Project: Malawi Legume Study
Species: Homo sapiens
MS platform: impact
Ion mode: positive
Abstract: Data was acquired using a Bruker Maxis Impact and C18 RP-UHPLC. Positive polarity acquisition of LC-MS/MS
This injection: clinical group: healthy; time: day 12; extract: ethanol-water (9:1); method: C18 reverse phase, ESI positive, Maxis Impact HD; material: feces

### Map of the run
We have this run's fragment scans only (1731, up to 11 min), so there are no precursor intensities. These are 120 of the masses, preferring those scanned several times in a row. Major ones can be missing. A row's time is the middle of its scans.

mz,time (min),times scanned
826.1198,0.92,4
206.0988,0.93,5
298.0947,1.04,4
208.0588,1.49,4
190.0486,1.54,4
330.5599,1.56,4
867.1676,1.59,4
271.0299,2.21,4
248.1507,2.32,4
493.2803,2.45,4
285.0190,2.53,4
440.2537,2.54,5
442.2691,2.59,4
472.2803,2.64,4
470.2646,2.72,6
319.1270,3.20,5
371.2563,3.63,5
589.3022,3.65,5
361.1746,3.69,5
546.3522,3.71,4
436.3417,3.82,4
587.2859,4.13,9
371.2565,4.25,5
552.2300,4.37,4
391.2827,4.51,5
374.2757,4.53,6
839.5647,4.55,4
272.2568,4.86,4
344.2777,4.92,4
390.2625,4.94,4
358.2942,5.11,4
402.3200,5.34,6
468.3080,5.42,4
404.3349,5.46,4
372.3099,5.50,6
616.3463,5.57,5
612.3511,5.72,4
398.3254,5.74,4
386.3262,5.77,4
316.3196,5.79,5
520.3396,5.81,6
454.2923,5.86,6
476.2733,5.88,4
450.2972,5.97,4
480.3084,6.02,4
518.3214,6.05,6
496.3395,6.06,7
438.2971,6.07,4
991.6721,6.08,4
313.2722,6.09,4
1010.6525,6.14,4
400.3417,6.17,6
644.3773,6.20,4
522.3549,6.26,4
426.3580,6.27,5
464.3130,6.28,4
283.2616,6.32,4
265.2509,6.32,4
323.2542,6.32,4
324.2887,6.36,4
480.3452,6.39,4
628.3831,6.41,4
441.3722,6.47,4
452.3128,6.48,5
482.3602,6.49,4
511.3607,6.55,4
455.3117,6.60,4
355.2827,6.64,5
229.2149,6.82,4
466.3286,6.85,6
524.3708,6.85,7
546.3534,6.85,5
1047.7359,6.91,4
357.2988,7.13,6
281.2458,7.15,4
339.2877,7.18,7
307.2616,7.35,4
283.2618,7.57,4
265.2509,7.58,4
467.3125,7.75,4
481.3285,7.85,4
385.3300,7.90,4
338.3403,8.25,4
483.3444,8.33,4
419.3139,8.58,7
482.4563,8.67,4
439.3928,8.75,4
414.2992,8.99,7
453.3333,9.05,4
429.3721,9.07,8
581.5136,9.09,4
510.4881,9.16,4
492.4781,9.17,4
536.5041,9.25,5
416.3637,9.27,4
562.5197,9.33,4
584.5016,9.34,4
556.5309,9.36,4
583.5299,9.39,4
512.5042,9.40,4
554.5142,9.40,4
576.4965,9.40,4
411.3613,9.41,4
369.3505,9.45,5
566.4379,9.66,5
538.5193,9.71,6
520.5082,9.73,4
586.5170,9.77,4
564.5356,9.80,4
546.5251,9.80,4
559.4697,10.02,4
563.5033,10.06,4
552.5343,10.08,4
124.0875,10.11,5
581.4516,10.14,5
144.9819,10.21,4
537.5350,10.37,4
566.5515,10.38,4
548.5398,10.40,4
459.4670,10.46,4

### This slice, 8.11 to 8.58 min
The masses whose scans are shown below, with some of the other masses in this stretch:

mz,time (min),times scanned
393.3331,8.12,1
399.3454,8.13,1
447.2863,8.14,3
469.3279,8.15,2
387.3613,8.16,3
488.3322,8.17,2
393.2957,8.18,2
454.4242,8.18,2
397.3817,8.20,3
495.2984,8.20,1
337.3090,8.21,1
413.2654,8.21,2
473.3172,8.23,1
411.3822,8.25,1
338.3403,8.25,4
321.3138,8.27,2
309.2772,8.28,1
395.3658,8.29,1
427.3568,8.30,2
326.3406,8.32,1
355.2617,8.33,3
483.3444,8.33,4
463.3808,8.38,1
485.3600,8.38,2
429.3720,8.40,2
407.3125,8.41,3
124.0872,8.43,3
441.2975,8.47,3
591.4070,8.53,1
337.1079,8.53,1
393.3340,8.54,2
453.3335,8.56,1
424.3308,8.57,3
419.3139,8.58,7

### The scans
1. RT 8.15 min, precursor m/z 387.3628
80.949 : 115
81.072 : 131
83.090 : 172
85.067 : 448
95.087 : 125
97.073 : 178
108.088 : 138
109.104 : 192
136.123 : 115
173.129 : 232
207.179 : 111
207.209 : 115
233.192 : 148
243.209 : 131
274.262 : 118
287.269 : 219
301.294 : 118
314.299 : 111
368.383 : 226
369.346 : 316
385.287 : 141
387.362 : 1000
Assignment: Tentative composition C27H47O+. This scan alone may not settle the call. Some main peaks are unassigned, so the spectrum may be mixed.

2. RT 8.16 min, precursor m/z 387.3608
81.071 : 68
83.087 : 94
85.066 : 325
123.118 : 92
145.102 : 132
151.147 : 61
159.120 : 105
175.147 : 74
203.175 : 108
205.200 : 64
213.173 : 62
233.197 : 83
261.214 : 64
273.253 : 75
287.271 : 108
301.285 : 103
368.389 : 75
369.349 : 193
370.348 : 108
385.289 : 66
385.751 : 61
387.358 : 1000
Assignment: Tentative composition C27H47O+.

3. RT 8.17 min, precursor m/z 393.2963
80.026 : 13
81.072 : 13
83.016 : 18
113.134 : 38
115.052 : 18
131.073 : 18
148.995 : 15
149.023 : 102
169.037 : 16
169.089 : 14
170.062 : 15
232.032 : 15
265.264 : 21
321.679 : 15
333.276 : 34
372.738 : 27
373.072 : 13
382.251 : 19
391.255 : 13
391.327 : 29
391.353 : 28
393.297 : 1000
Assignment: Tentative composition C24H41O4+. This scan alone may not settle the call.

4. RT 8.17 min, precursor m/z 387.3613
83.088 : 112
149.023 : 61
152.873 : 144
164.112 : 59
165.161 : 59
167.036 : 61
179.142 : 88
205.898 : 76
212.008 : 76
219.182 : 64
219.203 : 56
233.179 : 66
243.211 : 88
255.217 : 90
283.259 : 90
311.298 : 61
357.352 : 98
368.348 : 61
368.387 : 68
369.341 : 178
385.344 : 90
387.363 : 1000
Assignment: Tentative composition C27H47O+. This scan alone may not settle the call.

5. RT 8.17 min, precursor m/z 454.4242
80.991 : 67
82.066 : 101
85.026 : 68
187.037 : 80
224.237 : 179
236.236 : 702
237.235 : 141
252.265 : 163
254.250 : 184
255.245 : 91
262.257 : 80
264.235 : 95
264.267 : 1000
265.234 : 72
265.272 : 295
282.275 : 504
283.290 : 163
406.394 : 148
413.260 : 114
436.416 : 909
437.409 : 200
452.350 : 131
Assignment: C28H56NO3+; most likely C28H55NO3 as [M+H]+. No structure assigned. Likely class: Sphingolipids.
Fragment ions: 224.237 = C15H30N+; 236.236 = C16H30N+; 264.267 = C18H34N+ loss of C10H22O3; 436.416 = C28H54NO2+ loss of H2O

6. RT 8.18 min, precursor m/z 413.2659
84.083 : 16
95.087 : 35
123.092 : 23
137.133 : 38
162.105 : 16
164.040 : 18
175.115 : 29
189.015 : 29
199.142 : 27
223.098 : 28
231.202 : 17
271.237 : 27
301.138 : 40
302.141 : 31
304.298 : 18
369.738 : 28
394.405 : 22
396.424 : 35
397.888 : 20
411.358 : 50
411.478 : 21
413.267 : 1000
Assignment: Tentative composition C24H38NaO4+. This scan alone may not settle the call.

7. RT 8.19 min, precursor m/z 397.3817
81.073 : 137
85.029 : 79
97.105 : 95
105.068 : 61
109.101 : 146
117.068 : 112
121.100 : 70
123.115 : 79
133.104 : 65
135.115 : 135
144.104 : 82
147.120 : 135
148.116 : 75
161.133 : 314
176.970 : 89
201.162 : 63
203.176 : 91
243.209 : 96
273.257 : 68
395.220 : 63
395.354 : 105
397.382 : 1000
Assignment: Tentative composition C29H49+.

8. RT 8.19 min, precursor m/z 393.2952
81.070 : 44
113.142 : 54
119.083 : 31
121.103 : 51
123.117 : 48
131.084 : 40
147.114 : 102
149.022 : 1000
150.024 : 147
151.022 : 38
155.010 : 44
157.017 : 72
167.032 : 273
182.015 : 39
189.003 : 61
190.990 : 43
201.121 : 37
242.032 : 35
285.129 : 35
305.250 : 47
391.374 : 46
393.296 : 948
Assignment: Tentative composition C24H41O4+. This scan alone may not settle the call.
Fragment ions: 81.070 = C6H9+; 123.117 = C9H15+; 149.022 = C8H5O3+; 167.032 = C8H7O4+; 393.296 = C24H41O4+ (precursor)

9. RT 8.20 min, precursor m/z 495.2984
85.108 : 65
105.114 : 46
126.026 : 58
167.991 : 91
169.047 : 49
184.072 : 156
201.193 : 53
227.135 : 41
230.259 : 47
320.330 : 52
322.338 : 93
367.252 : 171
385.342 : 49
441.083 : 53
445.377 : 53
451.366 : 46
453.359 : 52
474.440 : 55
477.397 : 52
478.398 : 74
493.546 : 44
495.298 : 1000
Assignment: Low-mass fragments fit 105.114 C3H13N4+.

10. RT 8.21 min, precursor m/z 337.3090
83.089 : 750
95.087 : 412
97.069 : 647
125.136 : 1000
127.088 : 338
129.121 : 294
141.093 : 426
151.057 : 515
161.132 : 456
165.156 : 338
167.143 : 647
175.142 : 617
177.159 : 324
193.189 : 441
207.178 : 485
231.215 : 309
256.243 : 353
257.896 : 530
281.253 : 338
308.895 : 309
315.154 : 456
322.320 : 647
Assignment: Tentative composition C22H41O2+.

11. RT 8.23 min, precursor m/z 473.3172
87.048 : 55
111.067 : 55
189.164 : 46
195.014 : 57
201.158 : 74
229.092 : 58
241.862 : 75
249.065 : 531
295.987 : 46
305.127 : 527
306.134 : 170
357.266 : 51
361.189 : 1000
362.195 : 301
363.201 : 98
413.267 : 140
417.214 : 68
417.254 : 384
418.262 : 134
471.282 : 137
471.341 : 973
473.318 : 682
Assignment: C29H46O3P+; most likely C29H45O3P as [M+H]+. No structure assigned. Likely class: Benzene and substituted derivatives. This scan alone may not settle the call.
Fragment ions: 189.164 = C14H21+; 249.065 = C13H14O3P+; 305.127 = C17H22O3P+ loss of C12H24; 361.189 = C21H30O3P+ loss of C8H16; 417.254 = C25H38O3P+ loss of C4H8; 473.318 = C29H46O3P+ (precursor)
Possible structures for C29H45O3P [M+H]+ (probability): 0.20 CC(C)(C)c1ccc(OP(C)(=O)Oc2ccc(C(C)(C)C)cc2C(C)(C)C)c(C(C)(C)C)c1; 0.11 bis(2,4-ditert-butylphenyl) methyl phosphite, COP(Oc1ccc(C(C)(C)C)cc1C(C)(C)C)Oc1ccc(C(C)(C)C)cc1C(C)(C)C; 0.09 Cc1cc(C(C)(C)C)c(OP(O)Oc2ccc(C(C)(C)C)cc2C(C)(C)C)c(C(C)(C)C)c1; 0.60 none of these

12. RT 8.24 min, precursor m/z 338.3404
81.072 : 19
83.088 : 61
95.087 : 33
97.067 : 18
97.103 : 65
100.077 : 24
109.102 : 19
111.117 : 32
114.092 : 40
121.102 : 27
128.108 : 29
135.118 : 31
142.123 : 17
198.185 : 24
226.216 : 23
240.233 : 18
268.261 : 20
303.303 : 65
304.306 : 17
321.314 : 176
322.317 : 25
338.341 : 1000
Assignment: Tentatively the lipid FA 22:1 amide (C22H43NO, [M+H]+).
Fragment ions: 100.077 = C5H10NO+; 109.102 = C8H13+; 111.117 = C8H15+; 114.092 = C6H12NO+; 121.102 = C9H13+; 128.108 = C7H14NO+; 142.123 = C8H16NO+ loss of C14H28; 198.185 = C12H24NO+ loss of C10H20; 226.216 = C14H28NO+ loss of C8H16; 240.233 = C15H30NO+ loss of C7H14; 303.303 = C22H39+ loss of H2O + NH3; 321.314 = C22H41O+ loss of NH3; 338.341 = C22H44NO+ (precursor)

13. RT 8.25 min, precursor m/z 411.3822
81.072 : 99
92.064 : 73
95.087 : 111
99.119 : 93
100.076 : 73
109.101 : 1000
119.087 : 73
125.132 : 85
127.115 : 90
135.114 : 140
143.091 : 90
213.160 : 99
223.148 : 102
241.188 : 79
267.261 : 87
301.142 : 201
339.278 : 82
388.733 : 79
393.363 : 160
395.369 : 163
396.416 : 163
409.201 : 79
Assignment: Tentative composition C26H51O3+.

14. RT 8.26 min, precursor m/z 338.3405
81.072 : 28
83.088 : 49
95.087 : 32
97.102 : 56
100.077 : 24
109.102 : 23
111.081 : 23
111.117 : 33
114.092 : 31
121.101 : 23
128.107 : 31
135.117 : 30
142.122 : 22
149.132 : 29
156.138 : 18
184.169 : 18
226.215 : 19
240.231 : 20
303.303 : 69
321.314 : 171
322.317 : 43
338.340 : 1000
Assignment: Tentatively the lipid FA 22:1 amide (C22H43NO, [M+H]+).
Fragment ions: 97.102 = C7H13+; 109.102 = C8H13+; 111.081 = C7H11O+; 111.117 = C8H15+; 114.092 = C6H12NO+; 121.101 = C9H13+; 128.107 = C7H14NO+; 135.117 = C10H15+; 142.122 = C8H16NO+ loss of C14H28; 149.132 = C11H17+; 156.138 = C9H18NO+ loss of C13H26; 184.169 = C11H22NO+ loss of C11H22; 226.215 = C14H28NO+ loss of C8H16; 240.231 = C15H30NO+ loss of C7H14; 303.303 = C22H39+ loss of H2O + NH3; 321.314 = C22H41O+ loss of NH3; 338.340 = C22H44NO+ (precursor)

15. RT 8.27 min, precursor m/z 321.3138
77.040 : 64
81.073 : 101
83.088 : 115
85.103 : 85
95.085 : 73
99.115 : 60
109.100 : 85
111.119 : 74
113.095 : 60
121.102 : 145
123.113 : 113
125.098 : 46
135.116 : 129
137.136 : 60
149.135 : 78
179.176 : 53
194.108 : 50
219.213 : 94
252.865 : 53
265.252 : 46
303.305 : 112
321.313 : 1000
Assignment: Elutes with scan 12, and together they fit one molecule, C22H43NO, as [M+H]+ there and [M+H-NH3]+ here. The ion is then C22H41O+.

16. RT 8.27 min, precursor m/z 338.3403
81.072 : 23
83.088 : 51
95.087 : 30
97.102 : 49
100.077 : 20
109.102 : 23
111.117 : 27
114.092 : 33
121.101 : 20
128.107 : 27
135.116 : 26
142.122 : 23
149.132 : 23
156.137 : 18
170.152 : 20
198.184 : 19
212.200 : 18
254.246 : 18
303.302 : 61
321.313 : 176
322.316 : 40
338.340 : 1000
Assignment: Tentatively the lipid FA 22:1 amide (C22H43NO, [M+H]+).
Fragment ions: 100.077 = C5H10NO+; 109.102 = C8H13+; 111.117 = C8H15+; 114.092 = C6H12NO+; 121.101 = C9H13+; 128.107 = C7H14NO+; 135.116 = C10H15+; 142.122 = C8H16NO+ loss of C14H28; 149.132 = C11H17+; 156.137 = C9H18NO+ loss of C13H26; 170.152 = C10H20NO+ loss of C12H24; 198.184 = C12H24NO+ loss of C10H20; 212.200 = C13H26NO+ loss of C9H18; 254.246 = C16H32NO+ loss of C6H12; 303.302 = C22H39+ loss of H2O + NH3; 321.313 = C22H41O+ loss of NH3; 338.340 = C22H44NO+ (precursor)

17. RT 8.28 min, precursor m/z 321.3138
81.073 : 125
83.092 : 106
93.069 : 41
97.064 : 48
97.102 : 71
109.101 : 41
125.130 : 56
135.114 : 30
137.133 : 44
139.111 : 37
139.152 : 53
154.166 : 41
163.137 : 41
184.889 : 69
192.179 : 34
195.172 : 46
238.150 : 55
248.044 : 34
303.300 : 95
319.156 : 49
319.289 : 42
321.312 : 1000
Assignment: Elutes with scan 12, and together they fit one molecule, C22H43NO, as [M+H]+ there and [M+H-NH3]+ here. So this ion is probably C22H41O+.

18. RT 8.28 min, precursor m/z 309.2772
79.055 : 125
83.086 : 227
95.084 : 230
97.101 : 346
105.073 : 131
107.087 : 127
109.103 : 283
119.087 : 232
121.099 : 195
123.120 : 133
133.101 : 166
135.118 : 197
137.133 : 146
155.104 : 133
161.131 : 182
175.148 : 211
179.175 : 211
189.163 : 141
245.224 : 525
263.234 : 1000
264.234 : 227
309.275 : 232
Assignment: Ion formula C20H37O2+; adduct and structure open. This scan alone may not settle the call. Some main peaks are unassigned, so the spectrum may be mixed.

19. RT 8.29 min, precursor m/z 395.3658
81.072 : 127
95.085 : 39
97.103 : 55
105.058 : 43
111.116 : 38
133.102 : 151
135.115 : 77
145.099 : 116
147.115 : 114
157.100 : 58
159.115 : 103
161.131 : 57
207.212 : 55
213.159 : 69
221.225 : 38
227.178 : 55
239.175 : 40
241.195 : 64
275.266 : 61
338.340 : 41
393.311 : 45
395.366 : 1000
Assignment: Tentative composition C29H47+. This scan alone may not settle the call.

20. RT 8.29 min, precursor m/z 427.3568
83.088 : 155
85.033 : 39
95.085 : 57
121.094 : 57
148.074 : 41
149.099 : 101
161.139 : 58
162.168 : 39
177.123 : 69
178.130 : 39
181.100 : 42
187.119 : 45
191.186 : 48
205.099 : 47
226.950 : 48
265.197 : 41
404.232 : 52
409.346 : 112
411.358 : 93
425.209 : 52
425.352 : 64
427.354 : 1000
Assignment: Tentative composition C29H47O2+. This scan alone may not settle the call.

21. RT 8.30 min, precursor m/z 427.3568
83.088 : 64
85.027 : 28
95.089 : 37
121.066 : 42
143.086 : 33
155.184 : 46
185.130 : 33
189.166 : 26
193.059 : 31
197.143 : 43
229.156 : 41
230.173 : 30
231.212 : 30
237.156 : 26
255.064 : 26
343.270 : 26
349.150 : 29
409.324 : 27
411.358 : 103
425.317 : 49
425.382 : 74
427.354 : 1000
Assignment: Tentative composition C29H47O2+. This scan alone may not settle the call.

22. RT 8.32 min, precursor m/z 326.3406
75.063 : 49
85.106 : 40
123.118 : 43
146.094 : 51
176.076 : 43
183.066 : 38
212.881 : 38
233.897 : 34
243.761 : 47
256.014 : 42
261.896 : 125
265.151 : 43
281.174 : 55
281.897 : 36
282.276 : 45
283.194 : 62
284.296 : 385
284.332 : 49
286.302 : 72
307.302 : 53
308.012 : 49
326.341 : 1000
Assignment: Tentative composition C21H44NO+.

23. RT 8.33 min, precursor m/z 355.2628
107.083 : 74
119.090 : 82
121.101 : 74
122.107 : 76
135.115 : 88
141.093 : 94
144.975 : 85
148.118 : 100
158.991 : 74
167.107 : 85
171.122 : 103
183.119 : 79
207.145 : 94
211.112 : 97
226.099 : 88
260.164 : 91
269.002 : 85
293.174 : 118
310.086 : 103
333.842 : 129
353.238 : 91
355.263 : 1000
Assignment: Tentative composition C24H35O2+. This scan alone may not settle the call.

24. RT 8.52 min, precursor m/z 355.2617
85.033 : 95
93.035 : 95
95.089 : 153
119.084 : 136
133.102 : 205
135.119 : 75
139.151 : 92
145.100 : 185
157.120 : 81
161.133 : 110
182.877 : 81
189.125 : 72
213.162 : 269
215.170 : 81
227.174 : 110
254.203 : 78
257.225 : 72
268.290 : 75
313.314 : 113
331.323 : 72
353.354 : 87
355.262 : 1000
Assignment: Tentative composition C24H35O2+.

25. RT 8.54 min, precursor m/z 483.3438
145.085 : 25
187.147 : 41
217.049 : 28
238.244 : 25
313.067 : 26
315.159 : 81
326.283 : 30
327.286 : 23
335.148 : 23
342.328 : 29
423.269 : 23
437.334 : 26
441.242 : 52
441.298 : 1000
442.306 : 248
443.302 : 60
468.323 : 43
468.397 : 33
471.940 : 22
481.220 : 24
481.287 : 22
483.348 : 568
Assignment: Losses from the precursor: C3H6 to 441.298. Tentative formulas, best first: C31H47O4+, score 0.52. The first would be C31H46O4 as [M+H]+. Assuming C31H47O4+: fragments: 441.298 C28H41O4+, 315.159 C19H23O4+, 187.147 C14H19+.

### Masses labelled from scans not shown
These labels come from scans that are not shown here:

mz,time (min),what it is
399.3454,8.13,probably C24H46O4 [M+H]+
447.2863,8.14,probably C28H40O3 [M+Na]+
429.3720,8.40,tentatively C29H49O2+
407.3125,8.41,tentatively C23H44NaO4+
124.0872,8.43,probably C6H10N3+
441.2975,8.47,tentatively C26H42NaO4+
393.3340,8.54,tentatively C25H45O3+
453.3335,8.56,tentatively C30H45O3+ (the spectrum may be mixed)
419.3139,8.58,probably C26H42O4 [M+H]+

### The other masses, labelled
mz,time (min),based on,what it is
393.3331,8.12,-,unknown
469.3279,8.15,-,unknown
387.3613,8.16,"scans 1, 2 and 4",tentatively C27H47O+ (the spectrum may be mixed)
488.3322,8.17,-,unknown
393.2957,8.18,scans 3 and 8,tentatively C24H41O4+
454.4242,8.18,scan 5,probably C28H55NO3 [M+H]+
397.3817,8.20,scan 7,tentatively C29H49+
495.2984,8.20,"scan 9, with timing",probably [M+Na]+ of the molecule that gives 473.3172 (C29H45O3P)
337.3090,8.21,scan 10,tentatively C22H41O2+
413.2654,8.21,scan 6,tentatively C24H38NaO4+
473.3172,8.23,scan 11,probably C29H45O3P [M+H]+
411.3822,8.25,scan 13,tentatively C26H51O3+
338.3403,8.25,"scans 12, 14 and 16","tentatively FA 22:1 amide, C22H43NO [M+H]+, usually a lab contaminant"
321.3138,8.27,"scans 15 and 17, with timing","probably [M+H-NH3]+ of the molecule that gives 338.3403 (tentatively FA 22:1 amide), usually a lab contaminant"
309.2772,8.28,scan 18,probably C20H37O2+ (the spectrum may be mixed)
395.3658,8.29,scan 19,tentatively C29H47+
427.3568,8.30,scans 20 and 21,tentatively C29H47O2+
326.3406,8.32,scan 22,tentatively C21H44NO+
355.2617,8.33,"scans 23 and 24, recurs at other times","tentatively C24H35O2+ (perhaps background, or a peak's tail)"
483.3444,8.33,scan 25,unknown
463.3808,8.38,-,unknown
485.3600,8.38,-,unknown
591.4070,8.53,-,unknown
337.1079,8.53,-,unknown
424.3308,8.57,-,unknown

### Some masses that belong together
- At 8.23 min, 2 masses probably come from one molecule, C29H45O3P: 473.3172 [M+H]+ and 495.2984 [M+Na]+.
- At 8.25 min, 2 masses probably come from one molecule, tentatively FA 22:1 amide (C22H43NO), usually a lab contaminant: 338.3403 [M+H]+ and 321.3138 [M+H-NH3]+.